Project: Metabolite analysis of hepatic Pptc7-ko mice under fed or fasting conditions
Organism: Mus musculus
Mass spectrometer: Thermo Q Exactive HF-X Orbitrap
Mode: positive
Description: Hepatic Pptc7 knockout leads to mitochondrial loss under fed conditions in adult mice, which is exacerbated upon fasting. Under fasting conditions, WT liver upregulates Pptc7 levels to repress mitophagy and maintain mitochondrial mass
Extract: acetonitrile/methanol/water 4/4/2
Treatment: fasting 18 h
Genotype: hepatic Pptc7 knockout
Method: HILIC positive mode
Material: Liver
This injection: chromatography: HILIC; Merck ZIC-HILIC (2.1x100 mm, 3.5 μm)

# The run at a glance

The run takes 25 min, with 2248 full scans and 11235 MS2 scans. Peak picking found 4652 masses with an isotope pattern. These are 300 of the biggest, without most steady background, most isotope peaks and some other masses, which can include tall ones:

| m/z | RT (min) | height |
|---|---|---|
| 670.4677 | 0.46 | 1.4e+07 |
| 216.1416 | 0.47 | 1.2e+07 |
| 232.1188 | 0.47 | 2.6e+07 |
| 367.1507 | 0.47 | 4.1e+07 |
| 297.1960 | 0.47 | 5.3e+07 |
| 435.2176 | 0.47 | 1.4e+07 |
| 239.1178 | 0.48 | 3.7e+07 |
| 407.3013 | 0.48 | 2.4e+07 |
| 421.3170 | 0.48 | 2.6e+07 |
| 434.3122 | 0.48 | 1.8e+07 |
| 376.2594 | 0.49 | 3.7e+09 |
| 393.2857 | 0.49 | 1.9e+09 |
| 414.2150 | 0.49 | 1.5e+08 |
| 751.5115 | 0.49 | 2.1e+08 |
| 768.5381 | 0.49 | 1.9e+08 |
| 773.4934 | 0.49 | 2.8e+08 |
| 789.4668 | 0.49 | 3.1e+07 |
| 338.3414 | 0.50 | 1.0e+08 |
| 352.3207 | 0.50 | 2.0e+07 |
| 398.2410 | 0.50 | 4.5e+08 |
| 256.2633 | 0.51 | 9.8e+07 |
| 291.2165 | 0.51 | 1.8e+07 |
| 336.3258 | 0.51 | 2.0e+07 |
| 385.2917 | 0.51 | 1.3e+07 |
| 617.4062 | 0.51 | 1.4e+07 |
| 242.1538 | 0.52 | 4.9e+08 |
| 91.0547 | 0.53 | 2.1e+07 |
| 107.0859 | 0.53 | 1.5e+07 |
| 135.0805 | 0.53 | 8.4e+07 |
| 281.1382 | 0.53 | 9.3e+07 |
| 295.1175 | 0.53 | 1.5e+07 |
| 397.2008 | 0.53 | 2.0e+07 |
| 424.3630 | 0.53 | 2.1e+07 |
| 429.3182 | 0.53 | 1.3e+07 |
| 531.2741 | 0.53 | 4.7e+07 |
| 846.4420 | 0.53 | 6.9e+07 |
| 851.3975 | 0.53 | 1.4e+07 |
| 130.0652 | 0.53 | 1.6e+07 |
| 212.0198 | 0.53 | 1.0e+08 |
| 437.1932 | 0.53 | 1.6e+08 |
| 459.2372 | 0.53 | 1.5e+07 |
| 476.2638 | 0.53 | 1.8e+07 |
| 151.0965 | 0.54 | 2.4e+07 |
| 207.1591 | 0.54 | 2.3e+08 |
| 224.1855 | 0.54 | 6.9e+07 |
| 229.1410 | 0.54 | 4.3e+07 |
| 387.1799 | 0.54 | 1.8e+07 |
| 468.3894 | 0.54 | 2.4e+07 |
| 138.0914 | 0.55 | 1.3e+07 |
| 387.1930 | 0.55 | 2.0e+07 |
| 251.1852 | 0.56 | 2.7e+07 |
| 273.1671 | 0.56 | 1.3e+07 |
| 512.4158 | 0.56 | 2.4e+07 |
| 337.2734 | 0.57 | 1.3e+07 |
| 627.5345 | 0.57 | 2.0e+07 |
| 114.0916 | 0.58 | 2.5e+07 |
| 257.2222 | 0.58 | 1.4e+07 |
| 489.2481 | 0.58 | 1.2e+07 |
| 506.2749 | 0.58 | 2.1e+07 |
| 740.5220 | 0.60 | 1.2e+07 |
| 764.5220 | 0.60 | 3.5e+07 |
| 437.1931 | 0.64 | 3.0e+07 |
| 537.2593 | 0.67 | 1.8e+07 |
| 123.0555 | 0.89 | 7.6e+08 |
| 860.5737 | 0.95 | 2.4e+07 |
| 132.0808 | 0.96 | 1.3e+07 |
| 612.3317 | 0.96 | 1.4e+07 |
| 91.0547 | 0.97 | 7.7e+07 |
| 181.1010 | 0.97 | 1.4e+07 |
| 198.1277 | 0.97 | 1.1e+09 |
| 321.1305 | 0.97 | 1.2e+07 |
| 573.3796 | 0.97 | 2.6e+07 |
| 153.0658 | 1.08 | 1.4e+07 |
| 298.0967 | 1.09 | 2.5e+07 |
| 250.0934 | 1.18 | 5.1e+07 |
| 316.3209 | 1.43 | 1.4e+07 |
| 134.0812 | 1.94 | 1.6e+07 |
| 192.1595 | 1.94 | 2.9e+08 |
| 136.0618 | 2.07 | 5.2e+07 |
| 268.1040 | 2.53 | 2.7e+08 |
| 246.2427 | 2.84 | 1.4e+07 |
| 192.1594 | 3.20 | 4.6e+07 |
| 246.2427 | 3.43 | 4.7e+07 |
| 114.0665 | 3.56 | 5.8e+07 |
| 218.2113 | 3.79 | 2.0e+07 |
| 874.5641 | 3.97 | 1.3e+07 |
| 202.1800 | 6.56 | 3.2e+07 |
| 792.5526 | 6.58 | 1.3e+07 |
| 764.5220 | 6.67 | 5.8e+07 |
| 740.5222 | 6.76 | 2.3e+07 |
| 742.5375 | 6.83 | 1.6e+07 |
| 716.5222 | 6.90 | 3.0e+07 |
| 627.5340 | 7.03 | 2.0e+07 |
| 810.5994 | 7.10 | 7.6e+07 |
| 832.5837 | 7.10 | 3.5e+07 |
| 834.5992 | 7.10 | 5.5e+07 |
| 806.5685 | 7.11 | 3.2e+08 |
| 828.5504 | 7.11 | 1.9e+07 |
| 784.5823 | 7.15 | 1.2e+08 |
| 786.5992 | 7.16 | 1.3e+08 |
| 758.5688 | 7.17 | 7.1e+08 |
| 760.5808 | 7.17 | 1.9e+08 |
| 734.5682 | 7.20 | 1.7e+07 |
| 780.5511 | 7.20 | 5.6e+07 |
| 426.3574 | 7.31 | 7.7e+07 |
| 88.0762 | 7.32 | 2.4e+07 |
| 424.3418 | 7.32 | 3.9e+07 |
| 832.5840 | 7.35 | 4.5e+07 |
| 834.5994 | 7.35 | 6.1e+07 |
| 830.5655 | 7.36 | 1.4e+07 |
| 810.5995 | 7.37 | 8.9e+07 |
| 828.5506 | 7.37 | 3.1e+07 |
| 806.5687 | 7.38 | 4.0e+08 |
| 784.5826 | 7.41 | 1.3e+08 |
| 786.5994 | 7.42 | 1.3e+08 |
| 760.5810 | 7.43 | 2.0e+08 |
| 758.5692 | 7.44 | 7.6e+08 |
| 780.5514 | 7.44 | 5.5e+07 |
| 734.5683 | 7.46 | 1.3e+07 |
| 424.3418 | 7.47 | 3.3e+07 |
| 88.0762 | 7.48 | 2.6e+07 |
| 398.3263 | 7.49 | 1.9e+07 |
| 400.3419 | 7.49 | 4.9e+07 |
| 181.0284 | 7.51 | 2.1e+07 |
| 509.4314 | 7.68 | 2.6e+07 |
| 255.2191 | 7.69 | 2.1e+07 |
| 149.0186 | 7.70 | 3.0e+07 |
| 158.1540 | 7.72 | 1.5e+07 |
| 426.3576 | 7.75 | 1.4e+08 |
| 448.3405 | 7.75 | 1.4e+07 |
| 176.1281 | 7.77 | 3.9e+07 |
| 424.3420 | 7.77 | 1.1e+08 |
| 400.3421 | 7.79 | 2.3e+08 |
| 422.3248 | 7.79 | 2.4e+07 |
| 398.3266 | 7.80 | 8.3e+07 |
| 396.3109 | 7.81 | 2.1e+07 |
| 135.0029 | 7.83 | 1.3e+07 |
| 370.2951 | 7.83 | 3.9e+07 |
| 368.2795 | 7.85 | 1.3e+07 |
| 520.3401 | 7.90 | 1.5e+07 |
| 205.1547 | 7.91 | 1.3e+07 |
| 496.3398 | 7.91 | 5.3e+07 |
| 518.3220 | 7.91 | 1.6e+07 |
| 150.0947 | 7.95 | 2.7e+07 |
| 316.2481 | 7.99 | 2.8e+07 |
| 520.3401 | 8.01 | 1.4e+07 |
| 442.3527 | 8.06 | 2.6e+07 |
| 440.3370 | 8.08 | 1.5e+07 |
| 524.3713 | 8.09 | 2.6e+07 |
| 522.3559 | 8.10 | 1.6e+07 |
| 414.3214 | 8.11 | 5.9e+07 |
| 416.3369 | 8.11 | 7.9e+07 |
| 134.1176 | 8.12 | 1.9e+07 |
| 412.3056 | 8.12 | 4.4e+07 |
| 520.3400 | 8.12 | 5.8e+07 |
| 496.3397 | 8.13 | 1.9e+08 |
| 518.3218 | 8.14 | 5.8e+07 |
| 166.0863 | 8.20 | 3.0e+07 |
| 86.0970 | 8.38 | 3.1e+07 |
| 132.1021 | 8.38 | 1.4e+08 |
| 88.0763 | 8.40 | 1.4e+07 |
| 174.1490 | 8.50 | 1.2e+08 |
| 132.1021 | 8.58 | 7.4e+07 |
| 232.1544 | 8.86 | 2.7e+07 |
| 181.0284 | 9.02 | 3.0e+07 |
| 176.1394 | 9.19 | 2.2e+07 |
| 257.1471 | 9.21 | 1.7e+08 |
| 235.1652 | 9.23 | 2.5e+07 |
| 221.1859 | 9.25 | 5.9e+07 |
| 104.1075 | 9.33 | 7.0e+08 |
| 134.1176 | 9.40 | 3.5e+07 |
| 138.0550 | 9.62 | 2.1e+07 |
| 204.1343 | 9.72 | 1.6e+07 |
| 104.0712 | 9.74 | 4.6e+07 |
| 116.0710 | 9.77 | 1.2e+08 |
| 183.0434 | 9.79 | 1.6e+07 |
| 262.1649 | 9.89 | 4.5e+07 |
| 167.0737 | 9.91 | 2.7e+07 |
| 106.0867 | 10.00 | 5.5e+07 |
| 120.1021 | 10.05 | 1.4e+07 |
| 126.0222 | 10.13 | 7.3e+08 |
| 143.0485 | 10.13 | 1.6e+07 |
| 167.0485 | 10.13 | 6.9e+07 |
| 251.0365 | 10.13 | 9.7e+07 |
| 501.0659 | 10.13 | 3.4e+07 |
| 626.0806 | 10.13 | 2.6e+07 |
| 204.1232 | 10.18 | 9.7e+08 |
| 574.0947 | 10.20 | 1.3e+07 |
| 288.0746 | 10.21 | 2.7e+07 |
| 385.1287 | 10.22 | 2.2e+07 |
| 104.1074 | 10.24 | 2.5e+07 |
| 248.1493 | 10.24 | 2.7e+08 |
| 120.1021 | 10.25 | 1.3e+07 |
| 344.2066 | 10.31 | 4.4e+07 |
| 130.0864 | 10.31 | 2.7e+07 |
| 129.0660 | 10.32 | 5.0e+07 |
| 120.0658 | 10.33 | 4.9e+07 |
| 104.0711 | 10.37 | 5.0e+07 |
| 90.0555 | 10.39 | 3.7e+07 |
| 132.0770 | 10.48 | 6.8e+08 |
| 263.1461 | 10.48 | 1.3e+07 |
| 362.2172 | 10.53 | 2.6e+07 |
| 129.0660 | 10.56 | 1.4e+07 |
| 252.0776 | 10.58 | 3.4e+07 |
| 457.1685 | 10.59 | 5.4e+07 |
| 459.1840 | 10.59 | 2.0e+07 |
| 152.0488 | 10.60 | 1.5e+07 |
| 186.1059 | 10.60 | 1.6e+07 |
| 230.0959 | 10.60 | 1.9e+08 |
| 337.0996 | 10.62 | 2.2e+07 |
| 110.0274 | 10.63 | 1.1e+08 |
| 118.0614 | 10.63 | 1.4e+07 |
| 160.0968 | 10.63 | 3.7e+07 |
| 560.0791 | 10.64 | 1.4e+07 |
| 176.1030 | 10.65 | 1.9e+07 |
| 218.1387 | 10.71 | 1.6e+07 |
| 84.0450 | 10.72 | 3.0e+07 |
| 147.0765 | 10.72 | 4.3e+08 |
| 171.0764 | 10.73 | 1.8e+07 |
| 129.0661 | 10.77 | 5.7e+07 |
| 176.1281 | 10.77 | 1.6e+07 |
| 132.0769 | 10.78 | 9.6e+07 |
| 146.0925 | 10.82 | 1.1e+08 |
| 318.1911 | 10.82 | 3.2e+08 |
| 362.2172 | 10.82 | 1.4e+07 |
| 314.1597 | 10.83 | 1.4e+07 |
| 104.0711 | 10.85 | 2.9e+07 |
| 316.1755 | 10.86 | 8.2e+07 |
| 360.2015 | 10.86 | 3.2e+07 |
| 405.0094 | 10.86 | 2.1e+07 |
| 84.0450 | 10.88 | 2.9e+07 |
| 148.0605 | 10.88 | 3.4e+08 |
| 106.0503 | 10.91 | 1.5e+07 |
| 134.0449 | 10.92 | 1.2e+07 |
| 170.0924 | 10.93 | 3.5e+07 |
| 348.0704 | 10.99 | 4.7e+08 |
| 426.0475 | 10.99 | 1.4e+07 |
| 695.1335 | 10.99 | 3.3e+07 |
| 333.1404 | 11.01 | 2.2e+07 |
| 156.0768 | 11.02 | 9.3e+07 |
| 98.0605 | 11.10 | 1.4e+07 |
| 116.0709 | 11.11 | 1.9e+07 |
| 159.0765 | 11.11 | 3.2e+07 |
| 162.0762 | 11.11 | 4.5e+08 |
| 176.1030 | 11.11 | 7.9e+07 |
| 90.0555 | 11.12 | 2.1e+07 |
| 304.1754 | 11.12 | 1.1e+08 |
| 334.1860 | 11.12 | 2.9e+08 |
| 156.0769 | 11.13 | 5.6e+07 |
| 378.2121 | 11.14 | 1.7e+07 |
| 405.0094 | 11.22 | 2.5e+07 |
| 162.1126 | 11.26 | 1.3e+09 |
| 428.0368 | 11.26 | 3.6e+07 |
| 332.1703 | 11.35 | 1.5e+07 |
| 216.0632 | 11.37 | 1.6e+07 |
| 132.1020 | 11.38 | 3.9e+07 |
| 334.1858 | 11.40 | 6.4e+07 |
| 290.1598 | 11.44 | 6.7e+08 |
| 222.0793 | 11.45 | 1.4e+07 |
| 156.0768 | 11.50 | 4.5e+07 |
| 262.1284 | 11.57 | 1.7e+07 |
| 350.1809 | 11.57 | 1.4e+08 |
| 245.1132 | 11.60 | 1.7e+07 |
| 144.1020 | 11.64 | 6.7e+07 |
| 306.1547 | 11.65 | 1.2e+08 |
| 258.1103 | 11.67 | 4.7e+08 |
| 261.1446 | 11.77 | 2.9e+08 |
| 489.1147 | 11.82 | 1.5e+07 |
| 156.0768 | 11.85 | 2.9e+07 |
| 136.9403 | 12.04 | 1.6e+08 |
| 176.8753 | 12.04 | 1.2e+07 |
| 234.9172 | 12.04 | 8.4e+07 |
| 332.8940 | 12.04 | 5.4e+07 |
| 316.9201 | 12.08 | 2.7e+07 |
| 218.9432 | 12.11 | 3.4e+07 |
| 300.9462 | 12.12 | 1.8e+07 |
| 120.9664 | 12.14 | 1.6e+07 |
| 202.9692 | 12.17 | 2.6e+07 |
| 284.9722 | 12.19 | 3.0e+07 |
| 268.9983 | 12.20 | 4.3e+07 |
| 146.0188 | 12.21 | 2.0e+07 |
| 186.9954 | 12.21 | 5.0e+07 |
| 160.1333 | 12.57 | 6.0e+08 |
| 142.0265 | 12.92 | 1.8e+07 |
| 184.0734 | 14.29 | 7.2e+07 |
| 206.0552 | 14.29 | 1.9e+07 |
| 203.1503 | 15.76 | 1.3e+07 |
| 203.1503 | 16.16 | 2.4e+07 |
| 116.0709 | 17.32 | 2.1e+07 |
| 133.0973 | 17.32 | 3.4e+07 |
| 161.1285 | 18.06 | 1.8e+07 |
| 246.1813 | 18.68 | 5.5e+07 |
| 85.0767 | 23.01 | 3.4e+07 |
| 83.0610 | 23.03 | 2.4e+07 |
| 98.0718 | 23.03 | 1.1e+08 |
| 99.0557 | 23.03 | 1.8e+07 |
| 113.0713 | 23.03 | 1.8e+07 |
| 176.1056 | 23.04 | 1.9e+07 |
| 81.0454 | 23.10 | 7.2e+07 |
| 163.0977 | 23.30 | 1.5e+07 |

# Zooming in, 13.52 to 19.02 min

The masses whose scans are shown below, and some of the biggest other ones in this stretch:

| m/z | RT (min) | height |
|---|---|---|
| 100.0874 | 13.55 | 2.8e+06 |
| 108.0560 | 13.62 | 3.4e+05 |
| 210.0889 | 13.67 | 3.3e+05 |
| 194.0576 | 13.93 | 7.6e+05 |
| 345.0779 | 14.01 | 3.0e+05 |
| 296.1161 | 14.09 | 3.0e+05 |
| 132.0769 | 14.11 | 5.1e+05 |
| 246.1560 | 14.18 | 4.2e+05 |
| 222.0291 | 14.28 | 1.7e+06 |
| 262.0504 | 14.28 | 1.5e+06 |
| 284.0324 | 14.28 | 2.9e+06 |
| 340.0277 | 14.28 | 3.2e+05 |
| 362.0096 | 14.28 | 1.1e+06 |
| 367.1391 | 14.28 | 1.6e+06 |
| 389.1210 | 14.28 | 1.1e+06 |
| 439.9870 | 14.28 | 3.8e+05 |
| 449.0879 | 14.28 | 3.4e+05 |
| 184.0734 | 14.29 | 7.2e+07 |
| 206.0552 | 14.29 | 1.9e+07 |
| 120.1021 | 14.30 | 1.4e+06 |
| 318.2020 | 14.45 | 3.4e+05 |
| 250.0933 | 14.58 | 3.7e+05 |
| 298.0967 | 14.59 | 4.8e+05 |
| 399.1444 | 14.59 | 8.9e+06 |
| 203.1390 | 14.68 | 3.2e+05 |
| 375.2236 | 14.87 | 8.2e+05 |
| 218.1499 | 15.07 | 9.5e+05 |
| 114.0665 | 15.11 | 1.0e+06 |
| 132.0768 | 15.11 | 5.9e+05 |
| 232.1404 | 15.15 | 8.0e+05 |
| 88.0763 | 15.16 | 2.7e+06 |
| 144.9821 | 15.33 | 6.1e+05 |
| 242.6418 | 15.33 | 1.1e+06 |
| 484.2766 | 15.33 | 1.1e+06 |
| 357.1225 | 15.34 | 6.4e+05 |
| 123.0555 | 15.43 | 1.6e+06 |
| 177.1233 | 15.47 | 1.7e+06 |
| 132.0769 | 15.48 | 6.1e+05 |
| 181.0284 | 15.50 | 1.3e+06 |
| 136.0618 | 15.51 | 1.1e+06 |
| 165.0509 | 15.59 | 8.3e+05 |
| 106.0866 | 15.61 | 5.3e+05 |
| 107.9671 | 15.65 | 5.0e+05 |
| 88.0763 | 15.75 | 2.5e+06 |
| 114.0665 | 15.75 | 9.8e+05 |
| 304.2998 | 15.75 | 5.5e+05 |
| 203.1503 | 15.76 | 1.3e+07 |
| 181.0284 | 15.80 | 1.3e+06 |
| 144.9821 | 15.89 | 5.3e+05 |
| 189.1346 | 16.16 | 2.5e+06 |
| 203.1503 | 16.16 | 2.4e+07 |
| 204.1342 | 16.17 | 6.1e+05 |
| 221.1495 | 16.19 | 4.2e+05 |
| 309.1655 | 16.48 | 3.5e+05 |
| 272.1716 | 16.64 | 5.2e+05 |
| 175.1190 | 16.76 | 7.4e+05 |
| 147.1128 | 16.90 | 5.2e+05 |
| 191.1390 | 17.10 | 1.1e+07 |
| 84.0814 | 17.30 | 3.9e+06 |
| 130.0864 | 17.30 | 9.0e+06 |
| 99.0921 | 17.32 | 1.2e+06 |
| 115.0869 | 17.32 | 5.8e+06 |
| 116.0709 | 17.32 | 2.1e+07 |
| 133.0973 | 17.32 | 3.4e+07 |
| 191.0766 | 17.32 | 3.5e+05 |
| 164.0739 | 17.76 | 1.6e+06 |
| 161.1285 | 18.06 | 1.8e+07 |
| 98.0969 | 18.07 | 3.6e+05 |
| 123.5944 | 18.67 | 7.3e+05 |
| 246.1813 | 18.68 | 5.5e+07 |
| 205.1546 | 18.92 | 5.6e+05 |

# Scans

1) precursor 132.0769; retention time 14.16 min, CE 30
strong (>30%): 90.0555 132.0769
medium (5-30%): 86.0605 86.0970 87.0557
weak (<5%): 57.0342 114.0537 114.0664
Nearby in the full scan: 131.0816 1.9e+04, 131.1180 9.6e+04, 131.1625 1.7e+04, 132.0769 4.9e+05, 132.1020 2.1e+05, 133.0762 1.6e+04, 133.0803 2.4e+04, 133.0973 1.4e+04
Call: Likely Creatine, CN(CC(=O)O)C(=N)N (C4H9N3O2, [M+H]+). Class: Carboxylic acids and derivatives.
Ranked candidates for C4H9N3O2 [M+H]+:
  Creatine, CN(CC(=O)O)C(=N)N (0.88)
  something else (0.12)
Annotated peaks:
  132.0769 precursor
  114.0664 C4H8N3O+ loss of H2O
  90.0555 C3H8NO2+ loss of CH2N2
  87.0557 C3H7N2O+ loss of CH3NO
  57.0342 C3H5O+ loss of CH5N3O

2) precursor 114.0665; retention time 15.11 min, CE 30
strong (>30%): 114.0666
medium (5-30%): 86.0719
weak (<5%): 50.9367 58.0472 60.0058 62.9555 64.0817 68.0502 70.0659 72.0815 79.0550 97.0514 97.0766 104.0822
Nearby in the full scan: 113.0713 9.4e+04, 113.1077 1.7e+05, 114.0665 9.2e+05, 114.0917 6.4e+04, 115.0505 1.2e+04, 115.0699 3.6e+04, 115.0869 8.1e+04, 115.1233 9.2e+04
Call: Tentatively Creatinine, CN1CC(=O)NC1=N or a related isomer (C4H7N3O, [M+H]+).
Ranked candidates:
  Creatinine, CN1CC(=O)NC1=N as [M+H]+ (0.36)
  Creatine, CN(CC(=O)O)C(=N)N as [M+H-H2O]+ (0.07)
  something else (0.57)
Annotated peaks:
  114.0666 precursor
  86.0719 C3H8N3+ loss of CO

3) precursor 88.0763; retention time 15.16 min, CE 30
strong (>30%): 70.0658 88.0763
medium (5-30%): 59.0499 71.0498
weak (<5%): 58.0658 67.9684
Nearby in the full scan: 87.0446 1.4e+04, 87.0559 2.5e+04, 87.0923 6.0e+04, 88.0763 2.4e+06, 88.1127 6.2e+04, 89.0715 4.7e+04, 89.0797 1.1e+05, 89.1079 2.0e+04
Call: C4H10NO+; most likely C4H9NO as [M+H]+. No structure assigned.
Ranked candidates for C4H9NO [M+H]+:
  3-aminobut-3-en-2-ol, C=C(N)C(C)O (0.12)
  1-aminobut-3-en-1-ol, C=CCC(N)O (0.04)
  2-methylazetidin-2-ol, CC1(O)CCN1 (0.04)
  something else (0.80)
Annotated peaks:
  88.0763 precursor
  71.0498 C4H7O+ loss of NH3
  70.0658 C4H8N+ loss of H2O
  59.0499 C3H7O+ loss of CH3N
  58.0658 C3H8N+ loss of CH2O

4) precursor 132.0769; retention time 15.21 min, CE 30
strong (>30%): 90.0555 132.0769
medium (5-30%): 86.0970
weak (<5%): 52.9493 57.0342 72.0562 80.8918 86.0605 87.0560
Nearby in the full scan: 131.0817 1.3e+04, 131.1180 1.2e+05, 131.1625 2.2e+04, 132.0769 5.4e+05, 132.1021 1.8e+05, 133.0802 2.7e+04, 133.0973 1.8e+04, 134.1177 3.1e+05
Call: Likely Creatine, CN(CC(=O)O)C(=N)N (C4H9N3O2, [M+H]+). Class: Carboxylic acids and derivatives.
Ranked candidates for C4H9N3O2 [M+H]+:
  Creatine, CN(CC(=O)O)C(=N)N (0.88)
  something else (0.12)
Annotated peaks:
  132.0769 precursor
  90.0555 C3H8NO2+ loss of CH2N2

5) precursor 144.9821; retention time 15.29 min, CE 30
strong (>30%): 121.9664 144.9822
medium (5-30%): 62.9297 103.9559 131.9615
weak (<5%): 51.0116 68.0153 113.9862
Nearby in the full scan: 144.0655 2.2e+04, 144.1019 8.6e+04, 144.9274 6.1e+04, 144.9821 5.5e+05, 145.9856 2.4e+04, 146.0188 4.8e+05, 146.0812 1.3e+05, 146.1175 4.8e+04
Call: Reads as inorganic or metal-containing ion.

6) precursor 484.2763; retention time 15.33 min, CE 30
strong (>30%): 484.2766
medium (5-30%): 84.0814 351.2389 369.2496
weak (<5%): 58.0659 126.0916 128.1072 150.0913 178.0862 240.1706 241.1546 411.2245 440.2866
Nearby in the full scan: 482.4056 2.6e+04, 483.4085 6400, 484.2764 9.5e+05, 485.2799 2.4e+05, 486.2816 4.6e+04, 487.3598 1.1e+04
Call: Tentative formulas, best first: C21H42NO11+ 0.15. Small ions: 128.1072 C7H14NO+, 126.0916 C7H12NO+, 84.0814 C5H10N+.

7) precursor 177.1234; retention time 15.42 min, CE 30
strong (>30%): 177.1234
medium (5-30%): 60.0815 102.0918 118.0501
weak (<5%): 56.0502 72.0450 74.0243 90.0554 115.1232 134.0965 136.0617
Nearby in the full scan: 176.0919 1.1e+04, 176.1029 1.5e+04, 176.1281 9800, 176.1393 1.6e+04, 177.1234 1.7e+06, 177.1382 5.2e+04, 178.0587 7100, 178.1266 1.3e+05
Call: Likely C[N+](C)(C)CC(O)C(N)C(=O)O (C7H17N2O3, [M]+).
Ranked candidates for C7H17N2O3 [M]+:
  C[N+](C)(C)CC(O)C(N)C(=O)O (0.71)
  something else (0.29)
Annotated peaks:
  177.1234 precursor
  118.0501 C4H8NO3+ from *CC(O)C(N)C(=O)O
  115.1232 C6H15N2+ loss of CH2O3
  102.0918 C5H12NO+ loss of C2H5NO2
  74.0243 C2H4NO2+ loss of C5H13NO
  72.0450 C3H6NO+ loss of C4H11NO2
  60.0815 C3H10N+ protonated trimethylamine
  56.0502 C3H6N+ loss of C4H11NO3

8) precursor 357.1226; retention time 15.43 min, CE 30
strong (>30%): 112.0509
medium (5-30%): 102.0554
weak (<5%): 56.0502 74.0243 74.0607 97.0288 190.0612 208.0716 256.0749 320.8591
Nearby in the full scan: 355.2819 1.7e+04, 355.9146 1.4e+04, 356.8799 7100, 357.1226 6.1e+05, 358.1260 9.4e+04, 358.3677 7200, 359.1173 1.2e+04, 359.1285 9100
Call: Tentatively C[S+](CCC(N)C(=O)O)CC1=CC(O)C(n2ccc(N)nc2=O)O1 (C14H21N4O5S, [M]+). Class: Carboxylic acids and derivatives.
Ranked candidates for C14H21N4O5S [M]+:
  C[S+](CCC(N)C(=O)O)CC1=CC(O)C(n2ccc(N)nc2=O)O1 (0.70)
  something else (0.30)
Annotated peaks:
  208.0716 C9H10N3O3+ loss of C5H11NO2S
  190.0612 C9H8N3O2+ loss of C5H13NO3S
  112.0509 C4H6N3O+
  102.0554 C4H8NO2+

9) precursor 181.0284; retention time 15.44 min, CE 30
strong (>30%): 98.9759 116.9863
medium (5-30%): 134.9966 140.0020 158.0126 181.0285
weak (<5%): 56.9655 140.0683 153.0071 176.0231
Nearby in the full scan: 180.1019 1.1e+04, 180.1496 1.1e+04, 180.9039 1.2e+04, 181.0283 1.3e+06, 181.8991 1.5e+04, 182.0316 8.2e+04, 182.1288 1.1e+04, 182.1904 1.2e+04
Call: Likely calcium adduct ion: CaC6H9N2O2+.

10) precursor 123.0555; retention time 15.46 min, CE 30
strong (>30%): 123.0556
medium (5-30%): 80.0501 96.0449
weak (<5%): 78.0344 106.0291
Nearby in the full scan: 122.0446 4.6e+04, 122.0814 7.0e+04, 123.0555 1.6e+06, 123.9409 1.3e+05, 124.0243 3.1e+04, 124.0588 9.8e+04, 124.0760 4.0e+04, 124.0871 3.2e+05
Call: Tentatively Nicotinamide, NC(=O)c1cccnc1 (C6H6N2O, [M+H]+). Class: Pyridines and derivatives.
Ranked candidates for C6H6N2O [M+H]+:
  Nicotinamide, NC(=O)c1cccnc1 (0.64)
  something else (0.36)
Annotated peaks:
  123.0556 precursor
  106.0291 C6H4NO+ loss of NH3
  96.0449 C5H6NO+ loss of HCN
  80.0501 C5H6N+ loss of HNCO

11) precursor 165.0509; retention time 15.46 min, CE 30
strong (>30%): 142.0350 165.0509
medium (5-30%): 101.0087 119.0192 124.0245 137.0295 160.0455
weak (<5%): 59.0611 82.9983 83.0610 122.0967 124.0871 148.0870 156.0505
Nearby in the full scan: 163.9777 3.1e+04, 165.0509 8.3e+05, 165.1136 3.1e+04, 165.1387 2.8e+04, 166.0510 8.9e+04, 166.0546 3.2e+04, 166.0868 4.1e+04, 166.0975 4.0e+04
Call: Likely magnesium adduct ion: MgC6H9N2O2+.

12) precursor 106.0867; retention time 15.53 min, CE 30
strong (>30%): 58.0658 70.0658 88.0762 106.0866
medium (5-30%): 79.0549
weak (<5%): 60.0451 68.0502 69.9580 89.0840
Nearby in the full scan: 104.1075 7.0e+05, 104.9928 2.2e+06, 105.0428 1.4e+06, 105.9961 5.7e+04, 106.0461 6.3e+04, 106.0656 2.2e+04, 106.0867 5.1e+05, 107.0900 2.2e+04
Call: Tentatively Diethanolamine, OCCNCCO (C4H11NO2, [M+H]+).
Ranked candidates for C4H11NO2 [M+H]+:
  Diethanolamine, OCCNCCO (0.62)
  something else (0.38)
Annotated peaks:
  106.0866 precursor
  88.0762 C4H10NO+ loss of H2O
  70.0658 C4H8N+ loss of 2 H2O
  60.0451 C2H6NO+ loss of C2H6O
  58.0658 C3H8N+ loss of CH4O2

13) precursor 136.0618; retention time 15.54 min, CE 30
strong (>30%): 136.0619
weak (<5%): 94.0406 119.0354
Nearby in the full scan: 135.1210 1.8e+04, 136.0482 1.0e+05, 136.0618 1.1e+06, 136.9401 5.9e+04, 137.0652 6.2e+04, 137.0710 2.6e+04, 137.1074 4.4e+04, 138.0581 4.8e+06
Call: Composition C5H6N5+; not identified further.
Annotated peaks:
  136.0619 precursor
  119.0354 C5H3N4+ loss of NH3
  94.0406 C4H4N3+ loss of CH2N2

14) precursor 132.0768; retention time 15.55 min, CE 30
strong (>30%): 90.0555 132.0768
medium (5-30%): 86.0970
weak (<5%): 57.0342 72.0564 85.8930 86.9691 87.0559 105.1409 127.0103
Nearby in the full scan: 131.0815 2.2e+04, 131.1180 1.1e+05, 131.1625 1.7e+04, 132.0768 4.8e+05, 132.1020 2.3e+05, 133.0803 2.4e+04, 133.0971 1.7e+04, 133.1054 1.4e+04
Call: Likely Creatine, CN(CC(=O)O)C(=N)N (C4H9N3O2, [M+H]+). Class: Carboxylic acids and derivatives.
Ranked candidates for C4H9N3O2 [M+H]+:
  Creatine, CN(CC(=O)O)C(=N)N (0.87)
  something else (0.13)
Annotated peaks:
  132.0768 precursor
  90.0555 C3H8NO2+ loss of CH2N2
  87.0559 C3H7N2O+ loss of CH3NO
  57.0342 C3H5O+ loss of CH5N3O

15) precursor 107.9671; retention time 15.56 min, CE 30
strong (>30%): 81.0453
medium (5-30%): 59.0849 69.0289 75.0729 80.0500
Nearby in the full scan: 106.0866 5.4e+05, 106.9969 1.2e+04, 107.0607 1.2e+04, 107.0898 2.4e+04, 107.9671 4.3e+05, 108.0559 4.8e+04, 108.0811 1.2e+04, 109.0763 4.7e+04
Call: Not annotated.

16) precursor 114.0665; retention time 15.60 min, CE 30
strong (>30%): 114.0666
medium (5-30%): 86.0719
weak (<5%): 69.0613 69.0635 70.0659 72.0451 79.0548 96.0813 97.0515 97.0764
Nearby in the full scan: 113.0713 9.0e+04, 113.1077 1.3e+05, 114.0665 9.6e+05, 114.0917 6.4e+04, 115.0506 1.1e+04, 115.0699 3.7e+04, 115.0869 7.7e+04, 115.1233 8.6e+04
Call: Tentatively Creatinine, CN1CC(=O)NC1=N or a related isomer (C4H7N3O, [M+H]+). Class: Carboxylic acids and derivatives.
Ranked candidates:
  Creatinine, CN1CC(=O)NC1=N as [M+H]+ (0.37)
  Creatine, CN(CC(=O)O)C(=N)N as [M+H-H2O]+ (0.07)
  something else (0.56)
Annotated peaks:
  114.0666 precursor
  86.0719 C3H8N3+ loss of CO
  72.0451 C3H6NO+ loss of CH2N2

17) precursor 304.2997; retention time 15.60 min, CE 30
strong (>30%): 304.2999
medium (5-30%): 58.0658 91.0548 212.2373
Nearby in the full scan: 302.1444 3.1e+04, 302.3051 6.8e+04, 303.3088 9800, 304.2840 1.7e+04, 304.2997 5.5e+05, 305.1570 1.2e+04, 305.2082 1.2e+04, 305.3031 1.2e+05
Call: Tentatively Benzododecinium, CCCCCCCCCCCC[N+](C)(C)Cc1ccccc1 or a related isomer (C21H38N, [M]+). Class: Benzene and substituted derivatives.
Annotated peaks:
  304.2999 precursor
  212.2373 C14H30N+ loss of C7H8
  91.0548 C7H7+
  58.0658 C3H8N+

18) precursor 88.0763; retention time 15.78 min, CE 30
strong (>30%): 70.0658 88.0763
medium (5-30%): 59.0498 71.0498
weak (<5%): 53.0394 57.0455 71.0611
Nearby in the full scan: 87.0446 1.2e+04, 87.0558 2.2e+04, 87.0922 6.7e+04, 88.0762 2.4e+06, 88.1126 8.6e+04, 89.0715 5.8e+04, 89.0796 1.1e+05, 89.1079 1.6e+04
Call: C4H10NO+; most likely C4H9NO as [M+H]+. No structure assigned.
Ranked candidates for C4H9NO [M+H]+:
  3-aminobut-3-en-2-ol, C=C(N)C(C)O (0.12)
  1-aminobut-3-en-1-ol, C=CCC(N)O (0.04)
  2-methylazetidin-2-ol, CC1(O)CCN1 (0.04)
  something else (0.80)
Annotated peaks:
  88.0763 precursor
  71.0498 C4H7O+ loss of NH3
  70.0658 C4H8N+ loss of H2O
  59.0498 C3H7O+ loss of CH3N
  53.0394 C4H5+ loss of H2O + NH3

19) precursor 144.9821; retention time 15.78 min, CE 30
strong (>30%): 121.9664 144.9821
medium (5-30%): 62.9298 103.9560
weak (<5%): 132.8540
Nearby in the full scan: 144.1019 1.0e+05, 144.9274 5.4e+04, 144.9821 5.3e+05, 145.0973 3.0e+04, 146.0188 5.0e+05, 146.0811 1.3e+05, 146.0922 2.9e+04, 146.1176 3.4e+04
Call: Reads as inorganic or metal-containing ion.

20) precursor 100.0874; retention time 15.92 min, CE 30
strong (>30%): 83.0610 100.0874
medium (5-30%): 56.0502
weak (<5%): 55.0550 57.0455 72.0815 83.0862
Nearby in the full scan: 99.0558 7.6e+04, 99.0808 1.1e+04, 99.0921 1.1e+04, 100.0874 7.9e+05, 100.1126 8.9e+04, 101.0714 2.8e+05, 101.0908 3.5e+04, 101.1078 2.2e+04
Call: C4H10N3+; most likely C4H9N3 as [M+H]+. No structure assigned.
Annotated peaks:
  100.0874 precursor
  83.0610 C4H7N2+ loss of NH3
  57.0455 C2H5N2+ loss of C2H5N
  56.0502 C3H6N+ loss of CH4N2

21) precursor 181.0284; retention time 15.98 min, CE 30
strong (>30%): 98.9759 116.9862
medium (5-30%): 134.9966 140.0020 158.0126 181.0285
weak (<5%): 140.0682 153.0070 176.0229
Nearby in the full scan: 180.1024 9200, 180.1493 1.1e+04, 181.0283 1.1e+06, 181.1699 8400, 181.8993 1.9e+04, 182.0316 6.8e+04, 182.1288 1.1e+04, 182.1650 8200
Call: Likely calcium adduct ion: CaC6H9N2O2+.

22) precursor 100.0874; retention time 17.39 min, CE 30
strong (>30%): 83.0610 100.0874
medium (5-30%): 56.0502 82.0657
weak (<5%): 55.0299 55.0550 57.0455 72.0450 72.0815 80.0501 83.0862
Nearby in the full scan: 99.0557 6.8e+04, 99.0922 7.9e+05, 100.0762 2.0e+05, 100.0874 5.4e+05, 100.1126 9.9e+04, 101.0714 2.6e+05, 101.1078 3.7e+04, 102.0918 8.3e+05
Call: C4H10N3+; most likely C4H9N3 as [M+H]+. No structure assigned.
Annotated peaks:
  100.0874 precursor
  83.0610 C4H7N2+ loss of NH3
  56.0502 C3H6N+ loss of CH4N2

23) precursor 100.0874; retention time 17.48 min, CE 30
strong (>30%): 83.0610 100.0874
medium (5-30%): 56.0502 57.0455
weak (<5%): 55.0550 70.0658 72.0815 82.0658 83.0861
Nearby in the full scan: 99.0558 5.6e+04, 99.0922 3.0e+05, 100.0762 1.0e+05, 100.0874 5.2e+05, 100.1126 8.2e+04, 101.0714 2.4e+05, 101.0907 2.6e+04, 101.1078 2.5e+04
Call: C4H10N3+; most likely C4H9N3 as [M+H]+. No structure assigned.
Annotated peaks:
  100.0874 precursor
  83.0610 C4H7N2+ loss of NH3
  57.0455 C2H5N2+ loss of C2H5N
  56.0502 C3H6N+ loss of CH4N2

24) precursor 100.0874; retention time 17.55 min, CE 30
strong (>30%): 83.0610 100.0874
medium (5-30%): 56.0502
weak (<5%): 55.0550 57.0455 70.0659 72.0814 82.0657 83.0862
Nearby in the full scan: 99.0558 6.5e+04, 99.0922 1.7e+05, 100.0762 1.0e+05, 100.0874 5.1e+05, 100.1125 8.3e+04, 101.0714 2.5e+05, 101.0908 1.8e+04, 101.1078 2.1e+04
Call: C4H10N3+; most likely C4H9N3 as [M+H]+. No structure assigned.
Annotated peaks:
  100.0874 precursor
  83.0610 C4H7N2+ loss of NH3
  56.0502 C3H6N+ loss of CH4N2

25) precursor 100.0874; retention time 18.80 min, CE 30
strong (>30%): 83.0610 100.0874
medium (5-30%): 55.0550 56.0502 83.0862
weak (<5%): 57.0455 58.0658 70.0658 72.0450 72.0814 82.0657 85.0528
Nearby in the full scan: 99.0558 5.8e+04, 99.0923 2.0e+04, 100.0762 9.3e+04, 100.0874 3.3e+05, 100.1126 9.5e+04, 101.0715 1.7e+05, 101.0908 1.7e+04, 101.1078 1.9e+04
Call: Mass differences fit NH3 to 83.0610. Small ions: 83.0862 C6H11+, 83.0610 C4H7N2+.

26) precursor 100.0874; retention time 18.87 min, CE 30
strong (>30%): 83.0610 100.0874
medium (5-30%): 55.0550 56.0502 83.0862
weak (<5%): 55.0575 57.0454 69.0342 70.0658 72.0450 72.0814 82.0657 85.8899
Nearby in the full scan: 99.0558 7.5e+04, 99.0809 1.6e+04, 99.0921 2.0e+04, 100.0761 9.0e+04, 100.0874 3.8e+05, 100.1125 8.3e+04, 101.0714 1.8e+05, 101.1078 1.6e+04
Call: C4H10N3+; most likely C4H9N3 as [M+H]+. No structure assigned.
Annotated peaks:
  100.0874 precursor
  83.0610 C4H7N2+ loss of NH3
  57.0454 C2H5N2+ loss of C2H5N
  56.0502 C3H6N+ loss of CH4N2

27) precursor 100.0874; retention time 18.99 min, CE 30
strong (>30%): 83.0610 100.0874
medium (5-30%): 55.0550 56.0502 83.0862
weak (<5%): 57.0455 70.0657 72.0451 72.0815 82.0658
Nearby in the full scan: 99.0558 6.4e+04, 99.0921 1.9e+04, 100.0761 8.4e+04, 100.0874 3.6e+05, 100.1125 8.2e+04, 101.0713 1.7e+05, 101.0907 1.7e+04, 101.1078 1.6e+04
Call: C4H10N3+; most likely C4H9N3 as [M+H]+. No structure assigned.
Annotated peaks:
  100.0874 precursor
  83.0610 C4H7N2+ loss of NH3
  56.0502 C3H6N+ loss of CH4N2

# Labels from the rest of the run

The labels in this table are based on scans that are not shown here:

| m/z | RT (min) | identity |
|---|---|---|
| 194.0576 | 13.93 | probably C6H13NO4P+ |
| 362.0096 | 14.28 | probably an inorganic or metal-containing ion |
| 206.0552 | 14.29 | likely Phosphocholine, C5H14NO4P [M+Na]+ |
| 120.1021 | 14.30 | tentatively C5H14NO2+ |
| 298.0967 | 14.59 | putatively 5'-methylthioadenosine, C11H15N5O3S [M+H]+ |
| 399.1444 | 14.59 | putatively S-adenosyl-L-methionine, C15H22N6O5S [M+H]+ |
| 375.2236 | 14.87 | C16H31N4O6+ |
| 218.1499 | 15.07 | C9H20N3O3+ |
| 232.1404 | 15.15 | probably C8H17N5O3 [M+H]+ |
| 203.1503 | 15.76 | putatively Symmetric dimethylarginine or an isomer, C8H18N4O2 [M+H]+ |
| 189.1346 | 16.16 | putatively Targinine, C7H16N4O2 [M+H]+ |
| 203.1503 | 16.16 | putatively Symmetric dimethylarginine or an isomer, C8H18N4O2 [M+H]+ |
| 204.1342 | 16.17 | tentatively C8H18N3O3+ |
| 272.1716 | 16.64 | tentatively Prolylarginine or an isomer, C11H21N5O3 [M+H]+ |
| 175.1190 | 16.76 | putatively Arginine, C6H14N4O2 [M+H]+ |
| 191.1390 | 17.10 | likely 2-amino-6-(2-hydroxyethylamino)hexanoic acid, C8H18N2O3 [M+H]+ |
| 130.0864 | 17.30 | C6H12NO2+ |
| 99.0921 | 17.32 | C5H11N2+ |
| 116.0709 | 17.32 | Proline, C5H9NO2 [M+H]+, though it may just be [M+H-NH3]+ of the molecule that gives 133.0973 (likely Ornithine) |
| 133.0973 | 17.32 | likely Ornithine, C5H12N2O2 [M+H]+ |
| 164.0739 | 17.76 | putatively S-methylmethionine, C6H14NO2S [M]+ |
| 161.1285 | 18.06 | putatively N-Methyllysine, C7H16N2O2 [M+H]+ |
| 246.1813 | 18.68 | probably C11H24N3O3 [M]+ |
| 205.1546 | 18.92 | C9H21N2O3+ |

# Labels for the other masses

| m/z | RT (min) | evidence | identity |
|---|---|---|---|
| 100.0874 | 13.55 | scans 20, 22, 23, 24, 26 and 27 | probably C4H9N3 [M+H]+ |
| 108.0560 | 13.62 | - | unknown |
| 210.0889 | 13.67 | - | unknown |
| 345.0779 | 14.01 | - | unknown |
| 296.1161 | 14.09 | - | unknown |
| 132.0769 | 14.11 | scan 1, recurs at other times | likely Creatine, C4H9N3O2 [M+H]+ (perhaps background, or a peak's tail) |
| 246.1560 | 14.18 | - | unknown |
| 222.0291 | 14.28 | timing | probably [M+K]+ of the molecule that gives 206.0552 (likely Phosphocholine) |
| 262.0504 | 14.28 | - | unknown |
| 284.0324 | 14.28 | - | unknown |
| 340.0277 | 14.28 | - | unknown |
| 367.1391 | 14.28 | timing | probably [2M+H]+ of the molecule that gives 206.0552 (likely Phosphocholine) |
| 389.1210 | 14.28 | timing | probably [2M+Na]+ of the molecule that gives 206.0552 (likely Phosphocholine) |
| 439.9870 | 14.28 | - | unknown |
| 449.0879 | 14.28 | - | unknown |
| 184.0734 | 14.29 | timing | probably [M+H]+ of the molecule that gives 206.0552 (likely Phosphocholine) |
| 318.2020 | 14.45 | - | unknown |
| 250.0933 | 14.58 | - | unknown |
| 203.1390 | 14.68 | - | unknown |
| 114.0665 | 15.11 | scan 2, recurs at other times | tentatively Creatinine or an isomer, C4H7N3O [M+H]+ (perhaps background, or a peak's tail) |
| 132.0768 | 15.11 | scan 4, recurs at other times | likely Creatine, C4H9N3O2 [M+H]+ (perhaps background, or a peak's tail) |
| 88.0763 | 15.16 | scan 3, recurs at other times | probably C4H9NO [M+H]+ (perhaps background, or a peak's tail) |
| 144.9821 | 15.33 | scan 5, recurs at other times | probably an inorganic or metal-containing ion (perhaps background, or a peak's tail) |
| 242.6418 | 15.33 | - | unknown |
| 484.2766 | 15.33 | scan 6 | unknown |
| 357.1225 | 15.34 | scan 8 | tentatively C[S+](CCC(N)C(=O)O)CC1=CC(O)C(n2ccc(N)nc2=O)O1, C14H21N4O5S [M]+ |
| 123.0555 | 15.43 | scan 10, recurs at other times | tentatively Nicotinamide, C6H6N2O [M+H]+ (perhaps background, or a peak's tail) |
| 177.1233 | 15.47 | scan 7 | likely C[N+](C)(C)CC(O)C(N)C(=O)O, C7H17N2O3 [M]+ |
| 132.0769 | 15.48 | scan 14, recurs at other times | likely Creatine, C4H9N3O2 [M+H]+ (perhaps background, or a peak's tail) |
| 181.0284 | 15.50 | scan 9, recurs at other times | probably a calcium adduct ion (perhaps background, or a peak's tail) |
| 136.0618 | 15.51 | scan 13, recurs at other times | C5H6N5+ (perhaps background, or a peak's tail) |
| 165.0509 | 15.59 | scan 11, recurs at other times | probably a magnesium adduct ion (perhaps background, or a peak's tail) |
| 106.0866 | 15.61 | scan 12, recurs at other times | tentatively Diethanolamine, C4H11NO2 [M+H]+, usually a lab contaminant (perhaps background, or a peak's tail) |
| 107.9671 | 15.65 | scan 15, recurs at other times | unknown (perhaps background, or a peak's tail) |
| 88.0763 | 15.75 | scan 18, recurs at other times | probably C4H9NO [M+H]+ (perhaps background, or a peak's tail) |
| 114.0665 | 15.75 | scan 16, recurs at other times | tentatively Creatinine or an isomer, C4H7N3O [M+H]+ (perhaps background, or a peak's tail) |
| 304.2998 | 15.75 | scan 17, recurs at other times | tentatively Benzododecinium or an isomer, C21H38N [M]+, usually a lab contaminant (perhaps background, or a peak's tail) |
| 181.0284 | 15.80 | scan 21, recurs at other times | probably a calcium adduct ion (perhaps background, or a peak's tail) |
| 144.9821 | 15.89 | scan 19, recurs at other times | probably an inorganic or metal-containing ion (perhaps background, or a peak's tail) |
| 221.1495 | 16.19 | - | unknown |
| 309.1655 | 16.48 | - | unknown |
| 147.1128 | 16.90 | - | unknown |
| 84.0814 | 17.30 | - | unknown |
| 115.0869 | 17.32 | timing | probably [M+H-H2O]+ of the molecule that gives 133.0973 (likely Ornithine) |
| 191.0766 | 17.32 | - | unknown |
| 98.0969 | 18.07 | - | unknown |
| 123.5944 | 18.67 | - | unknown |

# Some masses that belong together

- At 14.29 min, 5 masses probably come from one molecule, likely Phosphocholine (C5H14NO4P): 206.0552 [M+Na]+, 184.0734 [M+H]+, 222.0291 [M+K]+, 367.1391 [2M+H]+ and 389.1210 [2M+Na]+.
- At 17.32 min, 2 masses probably come from one molecule, likely Ornithine (C5H12N2O2): 133.0973 [M+H]+ and 115.0869 [M+H-H2O]+.